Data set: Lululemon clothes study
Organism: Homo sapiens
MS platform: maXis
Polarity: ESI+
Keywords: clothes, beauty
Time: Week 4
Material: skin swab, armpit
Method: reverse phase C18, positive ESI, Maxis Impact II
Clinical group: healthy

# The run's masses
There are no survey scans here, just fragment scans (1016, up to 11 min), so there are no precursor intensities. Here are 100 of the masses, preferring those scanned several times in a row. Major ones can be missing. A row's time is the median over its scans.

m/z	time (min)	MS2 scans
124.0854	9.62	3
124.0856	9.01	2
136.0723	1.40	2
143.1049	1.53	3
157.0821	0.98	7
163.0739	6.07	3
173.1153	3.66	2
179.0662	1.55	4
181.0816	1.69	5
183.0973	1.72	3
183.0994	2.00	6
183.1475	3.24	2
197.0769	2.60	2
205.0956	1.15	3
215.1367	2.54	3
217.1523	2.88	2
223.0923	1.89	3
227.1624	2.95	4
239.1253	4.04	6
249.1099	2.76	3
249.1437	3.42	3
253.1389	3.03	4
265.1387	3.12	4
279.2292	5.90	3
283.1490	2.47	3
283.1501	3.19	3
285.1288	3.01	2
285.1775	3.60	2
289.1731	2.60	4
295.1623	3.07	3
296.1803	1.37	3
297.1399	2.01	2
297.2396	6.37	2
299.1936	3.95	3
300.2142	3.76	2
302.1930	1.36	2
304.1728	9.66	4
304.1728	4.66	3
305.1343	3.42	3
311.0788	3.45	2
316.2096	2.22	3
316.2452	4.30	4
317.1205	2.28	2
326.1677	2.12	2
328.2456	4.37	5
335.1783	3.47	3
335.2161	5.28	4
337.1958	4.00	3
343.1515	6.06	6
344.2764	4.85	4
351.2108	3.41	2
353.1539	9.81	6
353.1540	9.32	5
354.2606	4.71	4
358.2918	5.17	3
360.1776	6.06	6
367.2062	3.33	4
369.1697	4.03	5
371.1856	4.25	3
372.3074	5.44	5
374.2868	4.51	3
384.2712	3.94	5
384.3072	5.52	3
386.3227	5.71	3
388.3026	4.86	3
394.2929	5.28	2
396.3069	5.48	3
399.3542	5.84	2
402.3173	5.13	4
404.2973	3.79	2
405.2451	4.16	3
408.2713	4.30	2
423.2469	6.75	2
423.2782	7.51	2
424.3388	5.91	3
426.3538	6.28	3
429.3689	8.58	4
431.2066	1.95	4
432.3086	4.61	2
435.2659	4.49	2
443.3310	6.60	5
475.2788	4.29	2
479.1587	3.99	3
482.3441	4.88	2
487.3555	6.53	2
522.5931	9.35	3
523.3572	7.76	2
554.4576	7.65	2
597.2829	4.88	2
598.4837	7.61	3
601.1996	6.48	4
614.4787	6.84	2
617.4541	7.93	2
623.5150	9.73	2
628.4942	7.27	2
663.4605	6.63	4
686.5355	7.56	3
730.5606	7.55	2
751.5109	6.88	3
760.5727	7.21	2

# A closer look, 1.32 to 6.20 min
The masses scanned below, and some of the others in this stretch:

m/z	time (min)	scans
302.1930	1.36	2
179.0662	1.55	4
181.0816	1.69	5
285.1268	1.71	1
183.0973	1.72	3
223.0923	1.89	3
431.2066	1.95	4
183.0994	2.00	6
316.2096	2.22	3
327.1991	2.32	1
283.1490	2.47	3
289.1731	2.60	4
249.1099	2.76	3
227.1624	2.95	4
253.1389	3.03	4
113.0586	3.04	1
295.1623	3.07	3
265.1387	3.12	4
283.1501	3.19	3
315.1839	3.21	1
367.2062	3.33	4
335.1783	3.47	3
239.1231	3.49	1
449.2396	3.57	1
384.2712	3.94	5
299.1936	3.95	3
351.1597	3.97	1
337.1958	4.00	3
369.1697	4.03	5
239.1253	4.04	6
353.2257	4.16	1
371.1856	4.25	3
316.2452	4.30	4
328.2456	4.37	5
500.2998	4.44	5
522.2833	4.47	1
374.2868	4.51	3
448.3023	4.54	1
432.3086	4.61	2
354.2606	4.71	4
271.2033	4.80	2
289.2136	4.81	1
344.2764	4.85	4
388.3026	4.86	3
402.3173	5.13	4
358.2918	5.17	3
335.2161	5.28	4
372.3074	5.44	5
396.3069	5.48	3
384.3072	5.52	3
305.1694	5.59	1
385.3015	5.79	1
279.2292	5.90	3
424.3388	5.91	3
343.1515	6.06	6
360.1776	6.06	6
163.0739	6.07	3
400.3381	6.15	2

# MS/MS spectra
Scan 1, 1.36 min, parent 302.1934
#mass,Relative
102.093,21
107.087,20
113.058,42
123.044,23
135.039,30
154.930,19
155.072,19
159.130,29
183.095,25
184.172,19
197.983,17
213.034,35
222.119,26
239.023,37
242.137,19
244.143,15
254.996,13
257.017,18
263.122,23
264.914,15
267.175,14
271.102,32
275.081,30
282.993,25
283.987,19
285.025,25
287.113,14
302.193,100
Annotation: Best ion formula, uncertain: C15H28NO5+. This scan alone may not settle the call. Some main peaks are unassigned, so the spectrum may be mixed.

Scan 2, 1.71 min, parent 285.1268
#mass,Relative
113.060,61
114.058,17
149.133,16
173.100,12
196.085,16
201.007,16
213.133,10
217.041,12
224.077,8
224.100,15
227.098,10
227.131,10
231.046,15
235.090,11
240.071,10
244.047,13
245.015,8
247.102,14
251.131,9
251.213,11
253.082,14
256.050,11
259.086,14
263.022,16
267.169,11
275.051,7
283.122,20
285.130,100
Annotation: Mass differences fit C2H7N to 240.071. Low-mass fragments fit 149.133 C11H17+.

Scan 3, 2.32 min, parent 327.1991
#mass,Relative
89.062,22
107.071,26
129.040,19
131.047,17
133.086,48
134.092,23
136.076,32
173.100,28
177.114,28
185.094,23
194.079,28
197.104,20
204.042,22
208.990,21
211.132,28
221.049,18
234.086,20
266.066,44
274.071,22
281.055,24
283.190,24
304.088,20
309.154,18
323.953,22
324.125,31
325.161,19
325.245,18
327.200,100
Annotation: Best ion formula, uncertain: C14H31O8+. This scan alone may not settle the call. Some main peaks are unassigned, so the spectrum may be mixed.

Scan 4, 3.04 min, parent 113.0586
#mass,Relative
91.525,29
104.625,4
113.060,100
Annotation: Best ion formula, uncertain: C6H9O2+. Possibly formed in the source.

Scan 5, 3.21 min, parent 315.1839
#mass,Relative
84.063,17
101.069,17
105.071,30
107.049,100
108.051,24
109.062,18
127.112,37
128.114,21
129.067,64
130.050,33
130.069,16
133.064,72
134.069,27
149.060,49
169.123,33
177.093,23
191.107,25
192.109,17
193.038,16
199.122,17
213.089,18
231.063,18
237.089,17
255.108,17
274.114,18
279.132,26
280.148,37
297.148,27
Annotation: Mass differences fit H2O + NH3 to 280.148. Low-mass fragments fit 101.069 C4H9N2O+.

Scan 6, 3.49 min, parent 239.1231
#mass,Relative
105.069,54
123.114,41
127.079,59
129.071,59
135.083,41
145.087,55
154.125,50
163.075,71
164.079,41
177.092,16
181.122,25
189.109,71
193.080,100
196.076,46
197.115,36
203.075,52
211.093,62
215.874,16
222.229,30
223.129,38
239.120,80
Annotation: Mass differences fit C2H4 to 211.093, C2H2O to 197.115, C2H6O to 193.080.

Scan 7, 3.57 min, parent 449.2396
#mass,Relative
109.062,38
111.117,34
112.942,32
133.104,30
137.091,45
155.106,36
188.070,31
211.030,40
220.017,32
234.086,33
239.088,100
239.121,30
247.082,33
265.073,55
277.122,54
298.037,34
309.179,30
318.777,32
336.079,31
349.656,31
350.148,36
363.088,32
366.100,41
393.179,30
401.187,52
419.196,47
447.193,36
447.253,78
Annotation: Best ion formula, uncertain: C19H38NaO10+. Another ion of the same compound would help confirm this. Some main peaks are unassigned, so the spectrum may be mixed.

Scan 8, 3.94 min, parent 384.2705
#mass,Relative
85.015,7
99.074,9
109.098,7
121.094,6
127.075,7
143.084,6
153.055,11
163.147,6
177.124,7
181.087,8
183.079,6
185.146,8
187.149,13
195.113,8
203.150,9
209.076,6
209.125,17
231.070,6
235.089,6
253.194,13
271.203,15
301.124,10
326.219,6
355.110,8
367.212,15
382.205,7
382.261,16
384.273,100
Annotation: Best ion formula, uncertain: C21H38NO5+. This scan alone may not settle the call.

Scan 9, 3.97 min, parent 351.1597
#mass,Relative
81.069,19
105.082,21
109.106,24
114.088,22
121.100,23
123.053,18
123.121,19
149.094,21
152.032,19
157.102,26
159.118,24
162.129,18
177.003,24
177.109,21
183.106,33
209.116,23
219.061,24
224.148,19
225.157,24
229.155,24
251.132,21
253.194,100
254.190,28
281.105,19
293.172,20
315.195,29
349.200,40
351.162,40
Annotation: Best ion formula, uncertain: C19H27O4S+. This scan alone may not settle the call. Some main peaks are unassigned, so the spectrum may be mixed.

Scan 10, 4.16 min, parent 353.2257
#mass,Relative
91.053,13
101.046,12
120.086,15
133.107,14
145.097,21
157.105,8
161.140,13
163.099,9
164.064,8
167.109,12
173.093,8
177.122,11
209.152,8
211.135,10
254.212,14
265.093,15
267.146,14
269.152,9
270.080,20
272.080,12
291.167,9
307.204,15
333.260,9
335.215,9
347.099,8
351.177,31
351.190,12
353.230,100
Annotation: Mass differences fit H2O to 335.215. Low-mass fragments fit 161.140 C6H17N4O+.

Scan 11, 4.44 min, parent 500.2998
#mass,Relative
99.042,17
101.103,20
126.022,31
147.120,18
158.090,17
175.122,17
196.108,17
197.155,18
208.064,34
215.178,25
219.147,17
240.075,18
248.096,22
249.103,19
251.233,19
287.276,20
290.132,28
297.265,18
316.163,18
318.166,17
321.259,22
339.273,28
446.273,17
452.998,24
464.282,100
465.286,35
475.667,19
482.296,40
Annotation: Tentatively Taurodeoxycholic acid, CC(CCC(=O)NCCS(=O)(=O)O)C1CCC2C3CCC4CC(O)CCC4(C)C3CC(O)C12C or a related isomer (C26H45NO6S, [M+H]+). Estimated probability 0.58. Likely class: Steroids and steroid derivatives.
Assigned peaks: 126.022: C2H8NO3S+; 147.120: C8H19S+; 197.155: C12H21O2+; 208.064: C7H14NO4S+; 215.178: C16H23+; 248.096: C10H18NO4S+; 339.273: C21H39OS+; 446.273: C26H40NO3S+ (3 H2O lost); 464.282: C26H42NO4S+ (2 H2O lost); 482.296: C26H44NO5S+ (H2O lost)
Possible structures for C26H45NO6S [M+H]+ (probability): Taurodeoxycholic acid, CC(CCC(=O)NCCS(=O)(=O)O)C1CCC2C3CCC4CC(O)CCC4(C)C3CC(O)C12C: 7%; Taurochenodeoxycholic acid, CC(CCC(=O)NCCS(=O)(=O)O)C1CCC2C3C(O)CC4CC(O)CCC4(C)C3CCC12C: 4%; CC(CCC(=O)NCCS(=O)(=O)O)C1CCC2C1C(C)CC1C2C(O)CC2CC(O)CCC21C: 3%; other: 86%

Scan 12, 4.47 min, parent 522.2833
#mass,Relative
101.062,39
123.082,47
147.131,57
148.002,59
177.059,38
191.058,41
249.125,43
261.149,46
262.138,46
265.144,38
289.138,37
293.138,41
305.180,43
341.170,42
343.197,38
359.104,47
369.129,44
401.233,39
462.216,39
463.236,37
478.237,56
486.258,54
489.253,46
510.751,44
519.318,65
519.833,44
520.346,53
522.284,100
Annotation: Appears at about the same time as scan 11, and together they fit one molecule, C26H45NO6S, as [M+H]+ there and [M+Na]+ here. So this ion is probably C26H45NNaO6S+.
Assigned peaks: 123.082: C8H11O+; 177.059: C7H13O3S+; 289.138: C15H22NaO4+; 305.180: C15H29O4S+; 522.284: C26H45NNaO6S+ precursor

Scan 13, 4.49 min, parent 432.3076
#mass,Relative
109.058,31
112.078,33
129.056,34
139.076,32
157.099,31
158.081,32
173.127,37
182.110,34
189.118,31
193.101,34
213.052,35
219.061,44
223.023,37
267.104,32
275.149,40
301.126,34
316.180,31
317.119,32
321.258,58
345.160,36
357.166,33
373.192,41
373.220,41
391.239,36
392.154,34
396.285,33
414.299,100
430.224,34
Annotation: Best ion formula, uncertain: C26H42NO4+. This scan alone may not settle the call. Some main peaks are unassigned, so the spectrum may be mixed.

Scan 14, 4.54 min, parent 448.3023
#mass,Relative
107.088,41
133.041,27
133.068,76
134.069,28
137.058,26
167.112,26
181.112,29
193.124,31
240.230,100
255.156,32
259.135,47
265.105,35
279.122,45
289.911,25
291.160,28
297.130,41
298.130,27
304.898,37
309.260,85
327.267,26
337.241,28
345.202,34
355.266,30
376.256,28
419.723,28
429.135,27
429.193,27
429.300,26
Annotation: The ion is C26H42NO5+. This scan alone may not settle the call. Estimated probability 0.93.
Assigned peaks: 137.058: C8H9O2+; 193.124: C12H17O2+; 240.230: C15H30NO+; 259.135: C16H19O3+; 265.105: C14H17O5+; 279.122: C15H19O5+; 291.160: C17H23O4+; 309.260: C23H33+; 327.267: C23H35O+; 345.202: C21H29O4+; 355.266: C24H35O2+ (C2H7NO3 lost)

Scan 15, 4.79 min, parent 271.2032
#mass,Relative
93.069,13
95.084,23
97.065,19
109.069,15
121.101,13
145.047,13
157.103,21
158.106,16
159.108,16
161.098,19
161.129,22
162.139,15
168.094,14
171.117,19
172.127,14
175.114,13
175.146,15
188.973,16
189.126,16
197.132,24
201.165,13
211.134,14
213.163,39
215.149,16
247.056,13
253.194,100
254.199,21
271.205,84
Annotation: Best ion formula, uncertain: C19H27O+. Estimated probability 0.81.
Assigned peaks: 93.069: C7H9+; 97.065: C6H9O+; 121.101: C9H13+; 161.098: C11H13O+; 171.117: C13H15+; 175.114: C12H15O+ (C7H12 lost); 189.126: C13H17O+ (C6H10 lost); 197.132: C15H17+ (C4H10O lost); 201.165: C15H21+ (C4H6O lost); 213.163: C16H21+ (C3H6O lost); 253.194: C19H25+ (H2O lost); 271.205: C19H27O+ precursor

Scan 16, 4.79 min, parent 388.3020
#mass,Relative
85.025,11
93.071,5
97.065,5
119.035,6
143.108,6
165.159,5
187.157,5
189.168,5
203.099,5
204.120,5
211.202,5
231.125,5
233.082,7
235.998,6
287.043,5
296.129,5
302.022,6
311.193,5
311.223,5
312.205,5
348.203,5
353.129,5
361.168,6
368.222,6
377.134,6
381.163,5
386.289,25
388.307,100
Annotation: Low-mass fragments fit 143.108 C8H15O2+, 93.071 C7H9+.

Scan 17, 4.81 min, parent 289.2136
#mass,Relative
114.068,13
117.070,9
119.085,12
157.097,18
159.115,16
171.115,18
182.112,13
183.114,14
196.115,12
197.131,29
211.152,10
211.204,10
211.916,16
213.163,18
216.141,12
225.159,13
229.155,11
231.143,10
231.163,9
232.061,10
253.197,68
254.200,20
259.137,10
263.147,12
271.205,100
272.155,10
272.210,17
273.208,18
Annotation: The ion is C19H29O2+.

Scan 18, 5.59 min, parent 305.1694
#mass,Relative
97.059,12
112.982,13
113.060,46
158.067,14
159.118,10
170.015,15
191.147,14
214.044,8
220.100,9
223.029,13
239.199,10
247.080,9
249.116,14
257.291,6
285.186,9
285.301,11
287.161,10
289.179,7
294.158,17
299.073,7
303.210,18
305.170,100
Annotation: The ion is C16H26NaO4+. Another ion of the same compound would help confirm this.

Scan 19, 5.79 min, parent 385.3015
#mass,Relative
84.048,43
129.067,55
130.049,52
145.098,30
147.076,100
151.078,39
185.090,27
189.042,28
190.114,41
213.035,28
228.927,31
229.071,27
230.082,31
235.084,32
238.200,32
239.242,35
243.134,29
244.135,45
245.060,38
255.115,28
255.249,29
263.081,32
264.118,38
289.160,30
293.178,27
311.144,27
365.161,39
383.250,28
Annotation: Mass differences fit C6H10O4 to 239.242.

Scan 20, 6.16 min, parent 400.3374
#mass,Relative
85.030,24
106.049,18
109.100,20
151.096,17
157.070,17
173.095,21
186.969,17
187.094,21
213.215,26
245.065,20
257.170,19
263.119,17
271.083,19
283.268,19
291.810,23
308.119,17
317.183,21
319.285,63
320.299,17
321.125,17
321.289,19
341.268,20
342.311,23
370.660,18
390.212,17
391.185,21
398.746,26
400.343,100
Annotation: Best ion formula, uncertain: C23H46NO4+. This scan alone may not settle the call. Some main peaks are unassigned, so the spectrum may be mixed.

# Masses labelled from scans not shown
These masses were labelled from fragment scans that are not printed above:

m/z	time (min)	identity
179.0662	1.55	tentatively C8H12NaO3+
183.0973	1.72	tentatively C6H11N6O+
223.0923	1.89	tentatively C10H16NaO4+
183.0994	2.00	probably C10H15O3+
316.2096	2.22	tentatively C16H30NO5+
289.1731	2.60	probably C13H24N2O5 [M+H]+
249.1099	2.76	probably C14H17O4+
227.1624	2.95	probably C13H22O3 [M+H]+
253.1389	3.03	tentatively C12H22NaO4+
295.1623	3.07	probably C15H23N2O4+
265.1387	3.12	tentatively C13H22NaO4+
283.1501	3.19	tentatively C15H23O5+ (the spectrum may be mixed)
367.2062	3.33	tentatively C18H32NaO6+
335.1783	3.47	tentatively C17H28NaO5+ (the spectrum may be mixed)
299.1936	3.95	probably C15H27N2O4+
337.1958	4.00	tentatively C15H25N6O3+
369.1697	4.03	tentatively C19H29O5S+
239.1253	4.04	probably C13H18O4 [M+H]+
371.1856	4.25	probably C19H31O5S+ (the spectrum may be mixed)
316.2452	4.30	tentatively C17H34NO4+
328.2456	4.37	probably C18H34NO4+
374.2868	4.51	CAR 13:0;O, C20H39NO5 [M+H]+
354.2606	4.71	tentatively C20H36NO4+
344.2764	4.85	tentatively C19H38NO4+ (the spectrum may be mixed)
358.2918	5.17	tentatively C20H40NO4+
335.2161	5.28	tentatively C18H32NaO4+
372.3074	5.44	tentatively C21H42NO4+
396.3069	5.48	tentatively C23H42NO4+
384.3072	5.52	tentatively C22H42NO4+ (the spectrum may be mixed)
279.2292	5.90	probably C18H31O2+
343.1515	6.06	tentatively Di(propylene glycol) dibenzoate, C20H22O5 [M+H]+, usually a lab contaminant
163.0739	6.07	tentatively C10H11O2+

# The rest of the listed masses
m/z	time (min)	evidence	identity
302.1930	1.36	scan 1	tentatively C15H28NO5+ (the spectrum may be mixed)
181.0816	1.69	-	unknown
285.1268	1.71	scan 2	unknown
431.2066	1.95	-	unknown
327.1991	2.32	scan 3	tentatively C14H31O8+ (the spectrum may be mixed)
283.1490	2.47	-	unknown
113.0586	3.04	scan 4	tentatively C6H9O2+
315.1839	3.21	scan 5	unknown
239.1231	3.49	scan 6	unknown
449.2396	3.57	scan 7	tentatively C19H38NaO10+ (the spectrum may be mixed)
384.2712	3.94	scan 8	tentatively C21H38NO5+
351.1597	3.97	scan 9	tentatively C19H27O4S+ (the spectrum may be mixed)
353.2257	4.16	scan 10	unknown
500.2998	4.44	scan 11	tentatively Taurodeoxycholic acid or an isomer, C26H45NO6S [M+H]+
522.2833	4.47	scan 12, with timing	probably [M+Na]+ of the molecule that gives 500.2998 (tentatively Taurodeoxycholic acid or an isomer)
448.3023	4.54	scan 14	probably C26H42NO5+
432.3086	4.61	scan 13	tentatively C26H42NO4+ (the spectrum may be mixed)
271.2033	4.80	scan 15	tentatively C19H27O+
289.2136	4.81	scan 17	probably C19H29O2+
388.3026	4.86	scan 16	unknown
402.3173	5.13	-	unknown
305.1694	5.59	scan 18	probably C16H26NaO4+
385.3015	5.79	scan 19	unknown
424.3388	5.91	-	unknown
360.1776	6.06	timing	probably [M+NH4]+ of the molecule that gives 343.1515 (tentatively Di(propylene glycol) dibenzoate), usually a lab contaminant
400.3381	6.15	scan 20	tentatively C23H46NO4+ (the spectrum may be mixed)

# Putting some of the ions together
- At 4.44 min, 2 masses probably come from one molecule, tentatively Taurodeoxycholic acid or an isomer (C26H45NO6S): 500.2998 [M+H]+ and 522.2833 [M+Na]+.
- At 6.06 min, 2 masses probably come from one molecule, tentatively Di(propylene glycol) dibenzoate (C20H22O5), usually a lab contaminant: 343.1515 [M+H]+ and 360.1776 [M+NH4]+.